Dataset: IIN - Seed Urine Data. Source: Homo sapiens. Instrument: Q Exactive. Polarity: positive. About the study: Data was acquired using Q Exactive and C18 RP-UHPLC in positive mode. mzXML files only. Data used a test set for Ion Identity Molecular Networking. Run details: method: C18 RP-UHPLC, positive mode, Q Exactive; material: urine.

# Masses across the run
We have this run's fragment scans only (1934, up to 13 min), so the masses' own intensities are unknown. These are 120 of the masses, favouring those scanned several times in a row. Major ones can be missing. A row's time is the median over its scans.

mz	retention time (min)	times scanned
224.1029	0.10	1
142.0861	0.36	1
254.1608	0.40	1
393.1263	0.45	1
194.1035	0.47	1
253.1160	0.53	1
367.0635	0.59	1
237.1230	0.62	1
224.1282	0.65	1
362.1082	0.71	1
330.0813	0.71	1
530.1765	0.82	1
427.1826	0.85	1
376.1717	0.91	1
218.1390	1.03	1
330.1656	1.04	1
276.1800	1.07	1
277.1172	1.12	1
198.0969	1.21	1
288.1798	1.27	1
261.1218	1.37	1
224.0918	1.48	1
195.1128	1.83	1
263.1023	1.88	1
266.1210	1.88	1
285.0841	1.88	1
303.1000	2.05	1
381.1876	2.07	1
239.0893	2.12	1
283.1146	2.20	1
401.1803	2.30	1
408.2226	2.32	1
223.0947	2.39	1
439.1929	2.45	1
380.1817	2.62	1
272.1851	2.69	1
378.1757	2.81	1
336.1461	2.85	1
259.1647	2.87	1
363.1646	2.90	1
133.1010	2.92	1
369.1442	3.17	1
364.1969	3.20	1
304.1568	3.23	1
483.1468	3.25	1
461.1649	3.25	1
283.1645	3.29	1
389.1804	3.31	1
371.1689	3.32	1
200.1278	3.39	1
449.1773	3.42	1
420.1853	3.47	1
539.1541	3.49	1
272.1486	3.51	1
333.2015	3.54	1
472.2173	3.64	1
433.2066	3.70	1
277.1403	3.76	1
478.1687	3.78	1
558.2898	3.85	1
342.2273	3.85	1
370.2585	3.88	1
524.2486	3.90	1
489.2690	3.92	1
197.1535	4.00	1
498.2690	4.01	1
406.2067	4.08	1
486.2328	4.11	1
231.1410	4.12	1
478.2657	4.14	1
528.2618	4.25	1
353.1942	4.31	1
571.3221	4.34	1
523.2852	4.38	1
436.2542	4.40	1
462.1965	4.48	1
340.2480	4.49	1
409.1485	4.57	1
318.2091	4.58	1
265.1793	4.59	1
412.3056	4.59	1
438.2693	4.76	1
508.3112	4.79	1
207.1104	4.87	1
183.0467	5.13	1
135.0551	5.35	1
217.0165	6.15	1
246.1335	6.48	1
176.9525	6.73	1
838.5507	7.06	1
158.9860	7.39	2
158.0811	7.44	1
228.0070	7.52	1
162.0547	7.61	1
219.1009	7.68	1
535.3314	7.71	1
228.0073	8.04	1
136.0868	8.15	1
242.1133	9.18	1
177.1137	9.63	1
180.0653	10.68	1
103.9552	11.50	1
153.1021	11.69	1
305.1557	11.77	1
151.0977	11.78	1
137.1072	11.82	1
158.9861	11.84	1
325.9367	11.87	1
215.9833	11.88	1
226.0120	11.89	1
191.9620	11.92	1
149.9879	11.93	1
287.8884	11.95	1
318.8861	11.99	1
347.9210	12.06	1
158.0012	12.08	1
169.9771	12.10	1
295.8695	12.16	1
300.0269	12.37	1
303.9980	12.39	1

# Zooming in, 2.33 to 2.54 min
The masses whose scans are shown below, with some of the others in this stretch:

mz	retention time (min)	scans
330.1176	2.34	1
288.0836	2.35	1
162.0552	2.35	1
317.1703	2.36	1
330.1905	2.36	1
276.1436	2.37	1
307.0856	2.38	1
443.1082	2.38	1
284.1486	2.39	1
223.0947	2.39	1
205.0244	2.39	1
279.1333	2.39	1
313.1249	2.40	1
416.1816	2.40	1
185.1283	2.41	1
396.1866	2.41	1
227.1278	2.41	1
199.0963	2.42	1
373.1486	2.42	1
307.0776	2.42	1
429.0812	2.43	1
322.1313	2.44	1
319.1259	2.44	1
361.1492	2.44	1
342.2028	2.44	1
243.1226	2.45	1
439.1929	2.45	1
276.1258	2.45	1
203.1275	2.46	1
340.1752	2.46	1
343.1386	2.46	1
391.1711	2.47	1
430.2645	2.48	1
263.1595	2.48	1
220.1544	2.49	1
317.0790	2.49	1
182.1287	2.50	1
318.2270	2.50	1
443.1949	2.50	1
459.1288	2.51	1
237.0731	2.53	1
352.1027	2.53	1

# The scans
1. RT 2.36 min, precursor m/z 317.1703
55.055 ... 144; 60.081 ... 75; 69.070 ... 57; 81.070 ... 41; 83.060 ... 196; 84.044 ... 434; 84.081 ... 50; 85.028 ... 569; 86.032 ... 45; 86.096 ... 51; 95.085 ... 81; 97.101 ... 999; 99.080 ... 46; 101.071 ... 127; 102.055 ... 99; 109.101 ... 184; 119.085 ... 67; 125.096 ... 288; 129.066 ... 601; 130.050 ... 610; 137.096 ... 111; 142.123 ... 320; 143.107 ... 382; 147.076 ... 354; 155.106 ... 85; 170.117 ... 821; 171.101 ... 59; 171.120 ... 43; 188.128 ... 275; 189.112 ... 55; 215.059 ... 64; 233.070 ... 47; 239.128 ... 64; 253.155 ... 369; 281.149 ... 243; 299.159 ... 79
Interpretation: Ion C14H25N2O6+, likely [M+H]+ of C14H24N2O6; structure open. Estimated probability 1.00. Likely class: Carboxylic acids and derivatives.
Peaks:
- 55.055 = C4H7+
- 60.081 = C3H10N+
- 69.070 = C5H9+
- 81.070 = C6H9+
- 83.060 = C4H7N2+
- 84.044 = C4H6NO+
- 84.081 = C5H10N+
- 85.028 = C4H5O2+
- 86.096 = C5H12N+
- 95.085 = C7H11+
- 97.101 = C7H13+
- 99.080 = C6H11O+
- 101.071 = C4H9N2O+
- 102.055 = C4H8NO2+
- 109.101 = C8H13+
- 119.085 = C9H11+
- 125.096 = C8H13O+
- 129.066 = C5H9N2O2+
- 130.050 = C5H8NO3+
- 137.096 = C9H13O+
- 142.123 = C8H16NO+
- 143.107 = C8H15O2+
- 147.076 = C5H11N2O3+
- 155.106 = C9H15O2+
- 170.117 = C9H16NO2+
- 171.101 = C9H15O3+
- 188.128 = C9H18NO3+
- 189.112 = C9H17O4+
- 239.128 = C13H19O4+
- 253.155 = C13H21N2O3+
- 281.149 = C14H21N2O4+
- 299.159 = C14H23N2O5+

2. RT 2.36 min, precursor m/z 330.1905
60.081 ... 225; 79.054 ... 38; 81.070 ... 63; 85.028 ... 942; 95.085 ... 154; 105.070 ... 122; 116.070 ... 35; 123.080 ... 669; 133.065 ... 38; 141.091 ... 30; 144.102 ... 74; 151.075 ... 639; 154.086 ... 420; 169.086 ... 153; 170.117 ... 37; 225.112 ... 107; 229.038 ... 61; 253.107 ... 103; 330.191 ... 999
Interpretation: Lipid: CAR 9:2;O2 (C16H27NO6, [M+H]+).
Peaks:
- 60.081 = C3H10N+
- 79.054 = C6H7+
- 81.070 = C6H9+
- 85.028 = C4H5O2+
- 95.085 = C7H11+
- 105.070 = C8H9+
- 123.080 = C8H11O+
- 133.065 = C9H9O+
- 144.102 = C7H14NO2+
- 151.075 = C9H11O2+
- 154.086 = C8H12NO2+
- 169.086 = C9H13O3+
- 225.112 = C12H17O4+
- 253.107 = C13H17O5+
- 330.191 = precursor

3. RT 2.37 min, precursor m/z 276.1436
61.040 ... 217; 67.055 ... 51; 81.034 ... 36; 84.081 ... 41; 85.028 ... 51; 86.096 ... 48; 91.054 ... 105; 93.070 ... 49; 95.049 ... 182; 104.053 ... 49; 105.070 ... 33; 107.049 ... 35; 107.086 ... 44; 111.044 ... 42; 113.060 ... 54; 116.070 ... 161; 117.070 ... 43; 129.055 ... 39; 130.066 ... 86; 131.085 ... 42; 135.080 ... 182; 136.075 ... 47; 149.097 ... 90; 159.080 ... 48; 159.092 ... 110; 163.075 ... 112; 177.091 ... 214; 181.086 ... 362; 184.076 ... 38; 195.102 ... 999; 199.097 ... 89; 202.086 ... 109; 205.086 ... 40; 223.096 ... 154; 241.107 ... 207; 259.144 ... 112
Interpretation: Ion C12H22NO6+, likely [M+NH4]+ of C12H18O6; structure open. Estimated probability 0.90.
Peaks:
- 67.055 = C5H7+
- 85.028 = C4H5O2+
- 91.054 = C7H7+
- 93.070 = C7H9+
- 95.049 = C6H7O+
- 107.086 = C8H11+
- 111.044 = C6H7O2+
- 113.060 = C6H9O2+
- 117.070 = C9H9+
- 131.085 = C10H11+
- 135.080 = C9H11O+
- 149.097 = C10H13O+
- 159.080 = C11H11O+
- 163.075 = C10H11O2+
- 177.091 = C11H13O2+
- 181.086 = C10H13O3+
- 195.102 = C11H15O3+
- 199.097 = C10H15O4+
- 205.086 = C12H13O3+
- 223.096 = C12H15O4+
- 241.107 = C12H17O5+

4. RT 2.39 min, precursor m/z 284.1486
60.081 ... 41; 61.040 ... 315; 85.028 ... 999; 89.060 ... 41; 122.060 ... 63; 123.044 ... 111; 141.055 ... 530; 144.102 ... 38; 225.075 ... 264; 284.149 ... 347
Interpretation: Tentative composition C14H22NO5+. This ion alone may not settle the call. Estimated probability 0.76.
Peaks:
- 60.081 = C3H10N+
- 85.028 = C4H5O2+
- 89.060 = C4H9O2+
- 122.060 = C7H8NO+
- 123.044 = C7H7O2+
- 141.055 = C7H9O3+
- 225.075 = C11H13O5+
- 284.149 = precursor

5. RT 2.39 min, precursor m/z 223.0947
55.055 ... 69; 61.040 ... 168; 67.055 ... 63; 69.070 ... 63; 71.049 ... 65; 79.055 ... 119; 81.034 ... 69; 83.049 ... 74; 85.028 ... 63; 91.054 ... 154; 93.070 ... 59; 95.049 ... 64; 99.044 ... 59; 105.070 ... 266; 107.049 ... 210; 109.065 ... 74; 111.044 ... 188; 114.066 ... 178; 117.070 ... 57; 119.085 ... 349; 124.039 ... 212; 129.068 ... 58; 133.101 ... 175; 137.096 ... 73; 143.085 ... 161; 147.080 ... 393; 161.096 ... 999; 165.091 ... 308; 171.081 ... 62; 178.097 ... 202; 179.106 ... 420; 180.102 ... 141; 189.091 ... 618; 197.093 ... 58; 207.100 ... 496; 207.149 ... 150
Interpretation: Tentative composition C10H16NaO4+. This ion alone may not settle the call.

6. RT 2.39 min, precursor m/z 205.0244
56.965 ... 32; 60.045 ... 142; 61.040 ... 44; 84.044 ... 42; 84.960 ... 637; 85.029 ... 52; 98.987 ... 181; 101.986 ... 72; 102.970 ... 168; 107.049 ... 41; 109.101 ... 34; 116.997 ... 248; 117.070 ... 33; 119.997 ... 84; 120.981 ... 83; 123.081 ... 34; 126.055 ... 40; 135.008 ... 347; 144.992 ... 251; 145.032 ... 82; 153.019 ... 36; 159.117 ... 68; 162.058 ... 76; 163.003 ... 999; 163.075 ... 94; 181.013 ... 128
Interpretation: Probably not a sample metabolite as such: calcium adduct ion, CaC3H9N4O4+. Estimated probability 0.82.

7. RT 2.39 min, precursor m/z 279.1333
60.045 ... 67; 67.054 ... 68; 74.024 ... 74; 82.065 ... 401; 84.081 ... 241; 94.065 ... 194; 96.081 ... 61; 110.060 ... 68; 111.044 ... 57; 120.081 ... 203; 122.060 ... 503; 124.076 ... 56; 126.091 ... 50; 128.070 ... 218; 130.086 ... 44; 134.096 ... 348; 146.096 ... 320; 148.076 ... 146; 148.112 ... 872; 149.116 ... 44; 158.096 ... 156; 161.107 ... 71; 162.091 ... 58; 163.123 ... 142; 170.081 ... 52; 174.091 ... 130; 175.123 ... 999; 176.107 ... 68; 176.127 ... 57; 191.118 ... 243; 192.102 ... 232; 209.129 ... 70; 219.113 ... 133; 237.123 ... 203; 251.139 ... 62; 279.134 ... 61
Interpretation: Tentative composition C14H19N2O4+. Estimated probability 0.52.
Peaks:
- 60.045 = C2H6NO+
- 67.054 = C5H7+
- 74.024 = C2H4NO2+
- 82.065 = C5H8N+
- 84.081 = C5H10N+
- 94.065 = C6H8N+
- 96.081 = C6H10N+
- 110.060 = C6H8NO+
- 111.044 = C6H7O2+
- 120.081 = C8H10N+
- 122.060 = C7H8NO+
- 124.076 = C7H10NO+
- 126.091 = C7H12NO+
- 128.070 = C6H10NO2+
- 130.086 = C6H12NO2+
- 134.096 = C9H12N+
- 146.096 = C10H12N+
- 148.076 = C9H10NO+
- 148.112 = C10H14N+
- 158.096 = C11H12N+
- 161.107 = C10H13N2+
- 162.091 = C10H12NO+
- 163.123 = C10H15N2+
- 170.081 = C8H12NO3+
- 174.091 = C11H12NO+
- 175.123 = C11H15N2+
- 176.107 = C11H14NO+
- 191.118 = C11H15N2O+
- 192.102 = C11H14NO2+
- 209.129 = C11H17N2O2+
- 219.113 = C12H15N2O2+
- 237.123 = C12H17N2O3+
- 251.139 = C13H19N2O3+
- 279.134 = precursor

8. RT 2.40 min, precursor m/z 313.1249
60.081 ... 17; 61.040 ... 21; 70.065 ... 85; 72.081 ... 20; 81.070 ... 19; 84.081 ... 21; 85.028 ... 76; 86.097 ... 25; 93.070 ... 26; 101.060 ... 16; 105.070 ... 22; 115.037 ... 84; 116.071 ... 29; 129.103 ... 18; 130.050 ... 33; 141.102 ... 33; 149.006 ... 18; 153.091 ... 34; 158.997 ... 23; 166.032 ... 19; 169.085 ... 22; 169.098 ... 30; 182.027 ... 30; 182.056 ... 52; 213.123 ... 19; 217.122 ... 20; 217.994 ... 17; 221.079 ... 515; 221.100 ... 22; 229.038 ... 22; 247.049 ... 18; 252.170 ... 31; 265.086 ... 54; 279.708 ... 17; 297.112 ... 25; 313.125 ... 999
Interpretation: Low-mass fragments fit 141.102 C7H13N2O+, 130.050 C5H8NO3+, 116.071 C5H10NO2+, 93.070 C7H9+, 85.028 C4H5O2+, 70.065 C4H8N+. Often a marker: 70.065 (proline immonium); isomers are possible. Formula candidates: C11H17N6O5+ 0.14.

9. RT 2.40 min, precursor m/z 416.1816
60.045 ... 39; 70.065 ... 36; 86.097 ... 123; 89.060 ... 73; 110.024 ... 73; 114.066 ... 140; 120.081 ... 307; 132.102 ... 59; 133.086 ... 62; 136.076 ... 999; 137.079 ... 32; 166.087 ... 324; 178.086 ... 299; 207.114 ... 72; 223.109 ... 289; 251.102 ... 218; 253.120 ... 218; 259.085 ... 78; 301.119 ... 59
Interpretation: Tentatively Tyr-Ser-Phe, NC(Cc1ccc(O)cc1)C(=O)NC(CO)C(=O)NC(Cc1ccccc1)C(=O)O or a related isomer (C21H25N3O6, [M+H]+). Estimated probability 0.70.
Peaks:
- 86.097 = C5H12N+
- 110.024 = C5H4NO2+
- 114.066 = C4H8N3O+
- 120.081 = C8H10N+
- 132.102 = C6H14NO2+
- 136.076 = C8H10NO+
- 166.087 = C9H12NO2+
- 178.086 = C10H12NO2+
- 223.109 = C11H15N2O3+
- 251.102 = C12H15N2O4+
- 301.119 = C16H17N2O4+

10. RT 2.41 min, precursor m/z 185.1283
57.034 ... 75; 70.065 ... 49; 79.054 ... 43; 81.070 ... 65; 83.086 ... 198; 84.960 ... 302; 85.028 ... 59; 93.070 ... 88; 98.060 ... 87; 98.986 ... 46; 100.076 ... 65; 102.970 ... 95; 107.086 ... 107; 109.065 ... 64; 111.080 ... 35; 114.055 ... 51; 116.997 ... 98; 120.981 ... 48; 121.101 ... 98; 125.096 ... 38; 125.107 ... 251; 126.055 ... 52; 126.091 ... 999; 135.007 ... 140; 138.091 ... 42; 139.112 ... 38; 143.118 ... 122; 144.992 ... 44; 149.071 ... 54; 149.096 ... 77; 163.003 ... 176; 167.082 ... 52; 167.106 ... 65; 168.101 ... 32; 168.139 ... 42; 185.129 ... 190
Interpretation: Composition C9H17N2O2+; not identified further. Estimated probability 0.97.
Peaks:
- 57.034 = C3H5O+
- 70.065 = C4H8N+
- 79.054 = C6H7+
- 81.070 = C6H9+
- 83.086 = C6H11+
- 85.028 = C4H5O2+
- 93.070 = C7H9+
- 98.060 = C5H8NO+
- 100.076 = C5H10NO+
- 107.086 = C8H11+
- 109.065 = C7H9O+
- 114.055 = C5H8NO2+
- 125.107 = C7H13N2+
- 126.055 = C6H8NO2+
- 126.091 = C7H12NO+
- 138.091 = C8H12NO+
- 143.118 = C7H15N2O+
- 185.129 = precursor

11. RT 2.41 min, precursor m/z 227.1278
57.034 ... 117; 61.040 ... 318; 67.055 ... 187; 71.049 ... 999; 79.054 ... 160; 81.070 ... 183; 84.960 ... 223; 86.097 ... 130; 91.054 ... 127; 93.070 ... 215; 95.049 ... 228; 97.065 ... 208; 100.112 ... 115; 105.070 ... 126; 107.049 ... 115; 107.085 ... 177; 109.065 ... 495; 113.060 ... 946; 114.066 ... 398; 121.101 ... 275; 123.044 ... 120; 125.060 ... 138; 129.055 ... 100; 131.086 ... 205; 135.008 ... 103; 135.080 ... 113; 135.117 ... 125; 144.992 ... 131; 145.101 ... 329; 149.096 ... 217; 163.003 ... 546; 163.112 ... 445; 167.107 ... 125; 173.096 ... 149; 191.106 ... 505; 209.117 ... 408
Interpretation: Neutral losses: H2O to 209.117, 2 H2O to 191.106, CH2O2 + H2O to 163.112, C6H10O4 to 81.070. Low-mass fragments fit 163.112 C11H15O+, 149.096 C10H13O+, 135.117 C10H15+, 135.080 C9H11O+, 129.055 C6H9O3+, 125.060 C7H9O2+, 123.044 C7H7O2+, 121.101 C9H13+, 113.060 C6H9O2+, 109.065 C7H9O+, 107.085 C8H11+, 107.049 C7H7O+, 105.070 C8H9+, 97.065 C6H9O+, 95.049 C6H7O+, 93.070 C7H9+, 91.054 C7H7+, 86.097 C5H12N+, 81.070 C6H9+, 79.054 C6H7+, 71.049 C4H7O+, 67.055 C5H7+, 57.034 C3H5O+.

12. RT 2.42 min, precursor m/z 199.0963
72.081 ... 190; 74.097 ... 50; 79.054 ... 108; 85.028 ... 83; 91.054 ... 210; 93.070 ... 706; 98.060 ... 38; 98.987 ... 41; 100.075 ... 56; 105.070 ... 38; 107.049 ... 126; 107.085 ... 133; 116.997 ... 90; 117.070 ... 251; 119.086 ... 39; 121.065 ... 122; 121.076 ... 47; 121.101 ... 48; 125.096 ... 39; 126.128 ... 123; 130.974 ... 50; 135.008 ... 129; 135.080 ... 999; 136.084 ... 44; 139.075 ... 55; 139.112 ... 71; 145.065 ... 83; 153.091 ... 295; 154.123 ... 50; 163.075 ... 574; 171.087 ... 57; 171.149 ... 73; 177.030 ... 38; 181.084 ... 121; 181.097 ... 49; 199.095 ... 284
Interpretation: Ion C10H15O4+, likely [M+H]+ of C10H14O4; structure open. Estimated probability 0.86.
Peaks:
- 79.054 = C6H7+
- 85.028 = C4H5O2+
- 91.054 = C7H7+
- 93.070 = C7H9+
- 107.049 = C7H7O+
- 107.085 = C8H11+
- 117.070 = C9H9+
- 121.065 = C8H9O+
- 121.101 = C9H13+
- 135.080 = C9H11O+
- 139.075 = C8H11O2+
- 145.065 = C10H9O+
- 153.091 = C9H13O2+
- 163.075 = C10H11O2+
- 199.095 = precursor

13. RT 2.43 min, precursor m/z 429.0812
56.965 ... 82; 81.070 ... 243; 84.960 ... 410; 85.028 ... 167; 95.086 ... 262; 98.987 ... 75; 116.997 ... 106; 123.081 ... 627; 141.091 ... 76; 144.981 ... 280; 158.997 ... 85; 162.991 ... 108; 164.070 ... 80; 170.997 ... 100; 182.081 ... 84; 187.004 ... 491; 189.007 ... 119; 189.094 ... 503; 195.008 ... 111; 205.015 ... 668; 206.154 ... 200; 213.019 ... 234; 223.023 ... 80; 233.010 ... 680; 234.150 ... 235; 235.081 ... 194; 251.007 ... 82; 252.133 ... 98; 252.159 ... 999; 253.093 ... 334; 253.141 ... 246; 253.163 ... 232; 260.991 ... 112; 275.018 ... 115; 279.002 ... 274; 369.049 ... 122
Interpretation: Low-mass fragments fit 141.091 C8H13O2+, 123.081 C8H11O+, 95.086 C7H11+, 85.028 C4H5O2+, 81.070 C6H9+.

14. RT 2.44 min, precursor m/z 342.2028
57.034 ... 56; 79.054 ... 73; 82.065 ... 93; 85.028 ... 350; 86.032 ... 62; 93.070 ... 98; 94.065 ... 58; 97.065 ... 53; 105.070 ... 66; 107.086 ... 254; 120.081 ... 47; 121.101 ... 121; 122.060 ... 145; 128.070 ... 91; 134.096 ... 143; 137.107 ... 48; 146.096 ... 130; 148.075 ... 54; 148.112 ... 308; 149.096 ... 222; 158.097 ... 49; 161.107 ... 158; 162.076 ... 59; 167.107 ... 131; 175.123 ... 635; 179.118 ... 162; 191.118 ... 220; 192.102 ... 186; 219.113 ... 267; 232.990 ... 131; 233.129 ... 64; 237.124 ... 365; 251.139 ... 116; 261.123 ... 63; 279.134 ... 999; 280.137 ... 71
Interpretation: Neutral losses: C3H9NO2 to 251.139. Low-mass fragments fit 161.107 C10H13N2+, 149.096 C10H13O+, 148.112 C10H14N+, 146.096 C10H12N+, 134.096 C9H12N+, 128.070 C6H10NO2+, 122.060 C7H8NO+, 121.101 C9H13+, 107.086 C8H11+, 105.070 C8H9+, 97.065 C6H9O+, 94.065 C6H8N+, 93.070 C7H9+, 85.028 C4H5O2+, 82.065 C5H8N+, 79.054 C6H7+, 57.034 C3H5O+. Formula candidates: C16H28N3O5+ 0.09.

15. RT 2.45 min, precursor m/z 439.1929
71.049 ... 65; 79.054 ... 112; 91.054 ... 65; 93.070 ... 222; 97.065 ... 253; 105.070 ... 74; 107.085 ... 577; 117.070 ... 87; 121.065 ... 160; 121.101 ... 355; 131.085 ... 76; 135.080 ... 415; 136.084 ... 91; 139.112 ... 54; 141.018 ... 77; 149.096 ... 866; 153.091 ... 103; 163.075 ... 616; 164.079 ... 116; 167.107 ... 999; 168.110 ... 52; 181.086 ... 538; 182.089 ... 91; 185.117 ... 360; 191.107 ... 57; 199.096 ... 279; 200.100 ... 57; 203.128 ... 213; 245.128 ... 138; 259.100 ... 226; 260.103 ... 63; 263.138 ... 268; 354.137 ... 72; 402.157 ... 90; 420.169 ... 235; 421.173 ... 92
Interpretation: Low-mass fragments fit 149.096 C10H13O+, 139.112 C9H15O+, 135.080 C9H11O+, 131.085 C10H11+, 121.101 C9H13+, 121.065 C8H9O+, 117.070 C9H9+, 107.085 C8H11+, 105.070 C8H9+, 97.065 C6H9O+, 93.070 C7H9+, 91.054 C7H7+, 79.054 C6H7+, 71.049 C4H7O+. Formula candidates: C17H31N2O11+ 0.10.

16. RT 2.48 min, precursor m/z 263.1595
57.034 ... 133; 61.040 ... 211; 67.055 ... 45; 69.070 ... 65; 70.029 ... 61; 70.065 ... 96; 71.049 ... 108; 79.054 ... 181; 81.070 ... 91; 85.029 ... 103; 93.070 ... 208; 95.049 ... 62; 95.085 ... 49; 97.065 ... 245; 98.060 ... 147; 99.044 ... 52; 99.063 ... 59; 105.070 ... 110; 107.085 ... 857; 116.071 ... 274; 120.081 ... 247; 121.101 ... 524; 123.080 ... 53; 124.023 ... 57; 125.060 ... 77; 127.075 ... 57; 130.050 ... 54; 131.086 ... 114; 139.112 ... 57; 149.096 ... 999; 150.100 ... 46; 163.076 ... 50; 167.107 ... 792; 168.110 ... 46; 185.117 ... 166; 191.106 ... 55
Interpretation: Formula candidates: C11H23N2O5+ 0.61. Under C11H23N2O5+: assigned product ions: 185.117 C10H17O3+, 167.107 C10H15O2+, 163.076 C10H11O2+, 149.096 C10H13O+, 139.112 C9H15O+, 131.086 C10H11+, 130.050 C5H8NO3+, 127.075 C7H11O2+, 125.060 C7H9O2+, 123.080 C8H11O+, 121.101 C9H13+, 120.081 C8H10N+, 116.071 C5H10NO2+, 107.085 C8H11+, 105.070 C8H9+, 99.044 C5H7O2+, 98.060 C5H8NO+, 97.065 C6H9O+, 95.085 C7H11+, 95.049 C6H7O+, 93.070 C7H9+, 85.029 C4H5O2+, 81.070 C6H9+, 79.054 C6H7+, 71.049 C4H7O+, 70.065 C4H8N+, 70.029 C3H4NO+, 69.070 C5H9+, 67.055 C5H7+, 57.034 C3H5O+.

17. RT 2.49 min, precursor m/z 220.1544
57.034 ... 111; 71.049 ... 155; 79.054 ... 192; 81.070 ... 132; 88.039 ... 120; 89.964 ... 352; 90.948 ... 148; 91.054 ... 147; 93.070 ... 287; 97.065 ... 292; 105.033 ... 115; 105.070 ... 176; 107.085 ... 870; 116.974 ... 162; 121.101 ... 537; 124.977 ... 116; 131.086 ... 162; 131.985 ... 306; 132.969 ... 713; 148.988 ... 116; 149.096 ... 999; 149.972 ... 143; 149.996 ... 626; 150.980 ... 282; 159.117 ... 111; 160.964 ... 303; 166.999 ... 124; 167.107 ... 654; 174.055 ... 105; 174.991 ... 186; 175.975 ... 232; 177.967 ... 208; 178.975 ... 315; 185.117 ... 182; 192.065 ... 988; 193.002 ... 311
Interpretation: Composition C10H22NO4+; not identified further.

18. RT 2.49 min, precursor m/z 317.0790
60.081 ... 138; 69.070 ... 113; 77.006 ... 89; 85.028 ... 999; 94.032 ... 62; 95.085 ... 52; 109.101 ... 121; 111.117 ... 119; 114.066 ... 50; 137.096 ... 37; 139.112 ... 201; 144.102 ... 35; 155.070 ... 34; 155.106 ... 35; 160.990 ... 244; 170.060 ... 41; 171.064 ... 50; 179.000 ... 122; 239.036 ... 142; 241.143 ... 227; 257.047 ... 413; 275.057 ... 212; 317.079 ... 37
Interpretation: Low-mass fragments fit 139.112 C9H15O+, 114.066 C4H8N3O+, 111.117 C8H15+, 109.101 C8H13+, 95.085 C7H11+, 85.028 C4H5O2+, 69.070 C5H9+, 60.081 C3H10N+. Often a marker: 85.028 (the acylcarnitine marker); isomers are possible. Formula candidates: C12H17N2O6S+ 0.08.

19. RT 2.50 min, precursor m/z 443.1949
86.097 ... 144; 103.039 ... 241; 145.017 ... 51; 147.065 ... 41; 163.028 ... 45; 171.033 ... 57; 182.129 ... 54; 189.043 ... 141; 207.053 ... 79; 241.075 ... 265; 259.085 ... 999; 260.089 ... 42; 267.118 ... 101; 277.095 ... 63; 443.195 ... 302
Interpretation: Low-mass fragments fit 103.039 C4H7O3+, 86.097 C5H12N+.

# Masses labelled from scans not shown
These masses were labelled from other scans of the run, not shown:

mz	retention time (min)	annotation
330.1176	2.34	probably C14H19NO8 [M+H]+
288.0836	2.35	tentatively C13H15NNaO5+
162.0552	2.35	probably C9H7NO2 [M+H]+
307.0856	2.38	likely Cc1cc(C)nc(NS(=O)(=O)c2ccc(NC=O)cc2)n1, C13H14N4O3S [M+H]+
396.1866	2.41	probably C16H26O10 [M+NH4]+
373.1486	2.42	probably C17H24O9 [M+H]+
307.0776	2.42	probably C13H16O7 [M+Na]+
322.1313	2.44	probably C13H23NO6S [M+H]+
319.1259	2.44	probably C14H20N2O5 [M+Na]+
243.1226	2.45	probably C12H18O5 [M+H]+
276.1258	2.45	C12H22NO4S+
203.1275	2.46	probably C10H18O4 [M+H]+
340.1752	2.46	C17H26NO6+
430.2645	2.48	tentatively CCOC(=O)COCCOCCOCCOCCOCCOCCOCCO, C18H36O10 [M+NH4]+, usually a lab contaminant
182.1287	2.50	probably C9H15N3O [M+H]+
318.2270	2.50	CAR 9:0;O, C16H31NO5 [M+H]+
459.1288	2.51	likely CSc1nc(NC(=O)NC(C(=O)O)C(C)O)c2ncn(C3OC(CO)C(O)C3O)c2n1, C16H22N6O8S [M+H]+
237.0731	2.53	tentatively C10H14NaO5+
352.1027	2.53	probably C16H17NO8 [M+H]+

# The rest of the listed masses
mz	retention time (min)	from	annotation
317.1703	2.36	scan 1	probably C14H24N2O6 [M+H]+
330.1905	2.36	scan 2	CAR 9:2;O2, C16H27NO6 [M+H]+
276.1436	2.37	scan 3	probably C12H18O6 [M+NH4]+
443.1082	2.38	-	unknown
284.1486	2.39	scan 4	tentatively C14H22NO5+
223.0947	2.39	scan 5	tentatively C10H16NaO4+
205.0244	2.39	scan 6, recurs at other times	probably a calcium adduct ion (perhaps background, or a peak's tail)
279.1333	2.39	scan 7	tentatively C14H19N2O4+
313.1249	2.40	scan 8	unknown
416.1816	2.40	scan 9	tentatively Tyr-Ser-Phe or an isomer, C21H25N3O6 [M+H]+
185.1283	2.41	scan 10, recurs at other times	C9H17N2O2+ (perhaps background, or a peak's tail)
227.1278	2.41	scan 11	unknown
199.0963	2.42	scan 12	probably C10H14O4 [M+H]+
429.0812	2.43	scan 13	unknown
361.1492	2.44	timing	probably [M+H-H2O]+ of the molecule that gives 396.1866 (C16H26O10)
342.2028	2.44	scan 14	unknown
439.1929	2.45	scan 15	unknown
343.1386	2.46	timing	probably [M+H-2H2O]+ of the molecule that gives 396.1866 (C16H26O10)
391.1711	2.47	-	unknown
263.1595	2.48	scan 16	unknown
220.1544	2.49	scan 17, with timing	probably [M+NH4]+ of the molecule that gives 203.1275 (C10H18O4)
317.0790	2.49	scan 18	unknown
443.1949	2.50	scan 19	unknown

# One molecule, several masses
- At 2.41 min, 3 masses probably come from one molecule, C16H26O10: 396.1866 [M+NH4]+, 361.1492 [M+H-H2O]+ and 343.1386 [M+H-2H2O]+.
- At 2.46 min, 2 masses probably come from one molecule, C10H18O4: 203.1275 [M+H]+ and 220.1544 [M+NH4]+.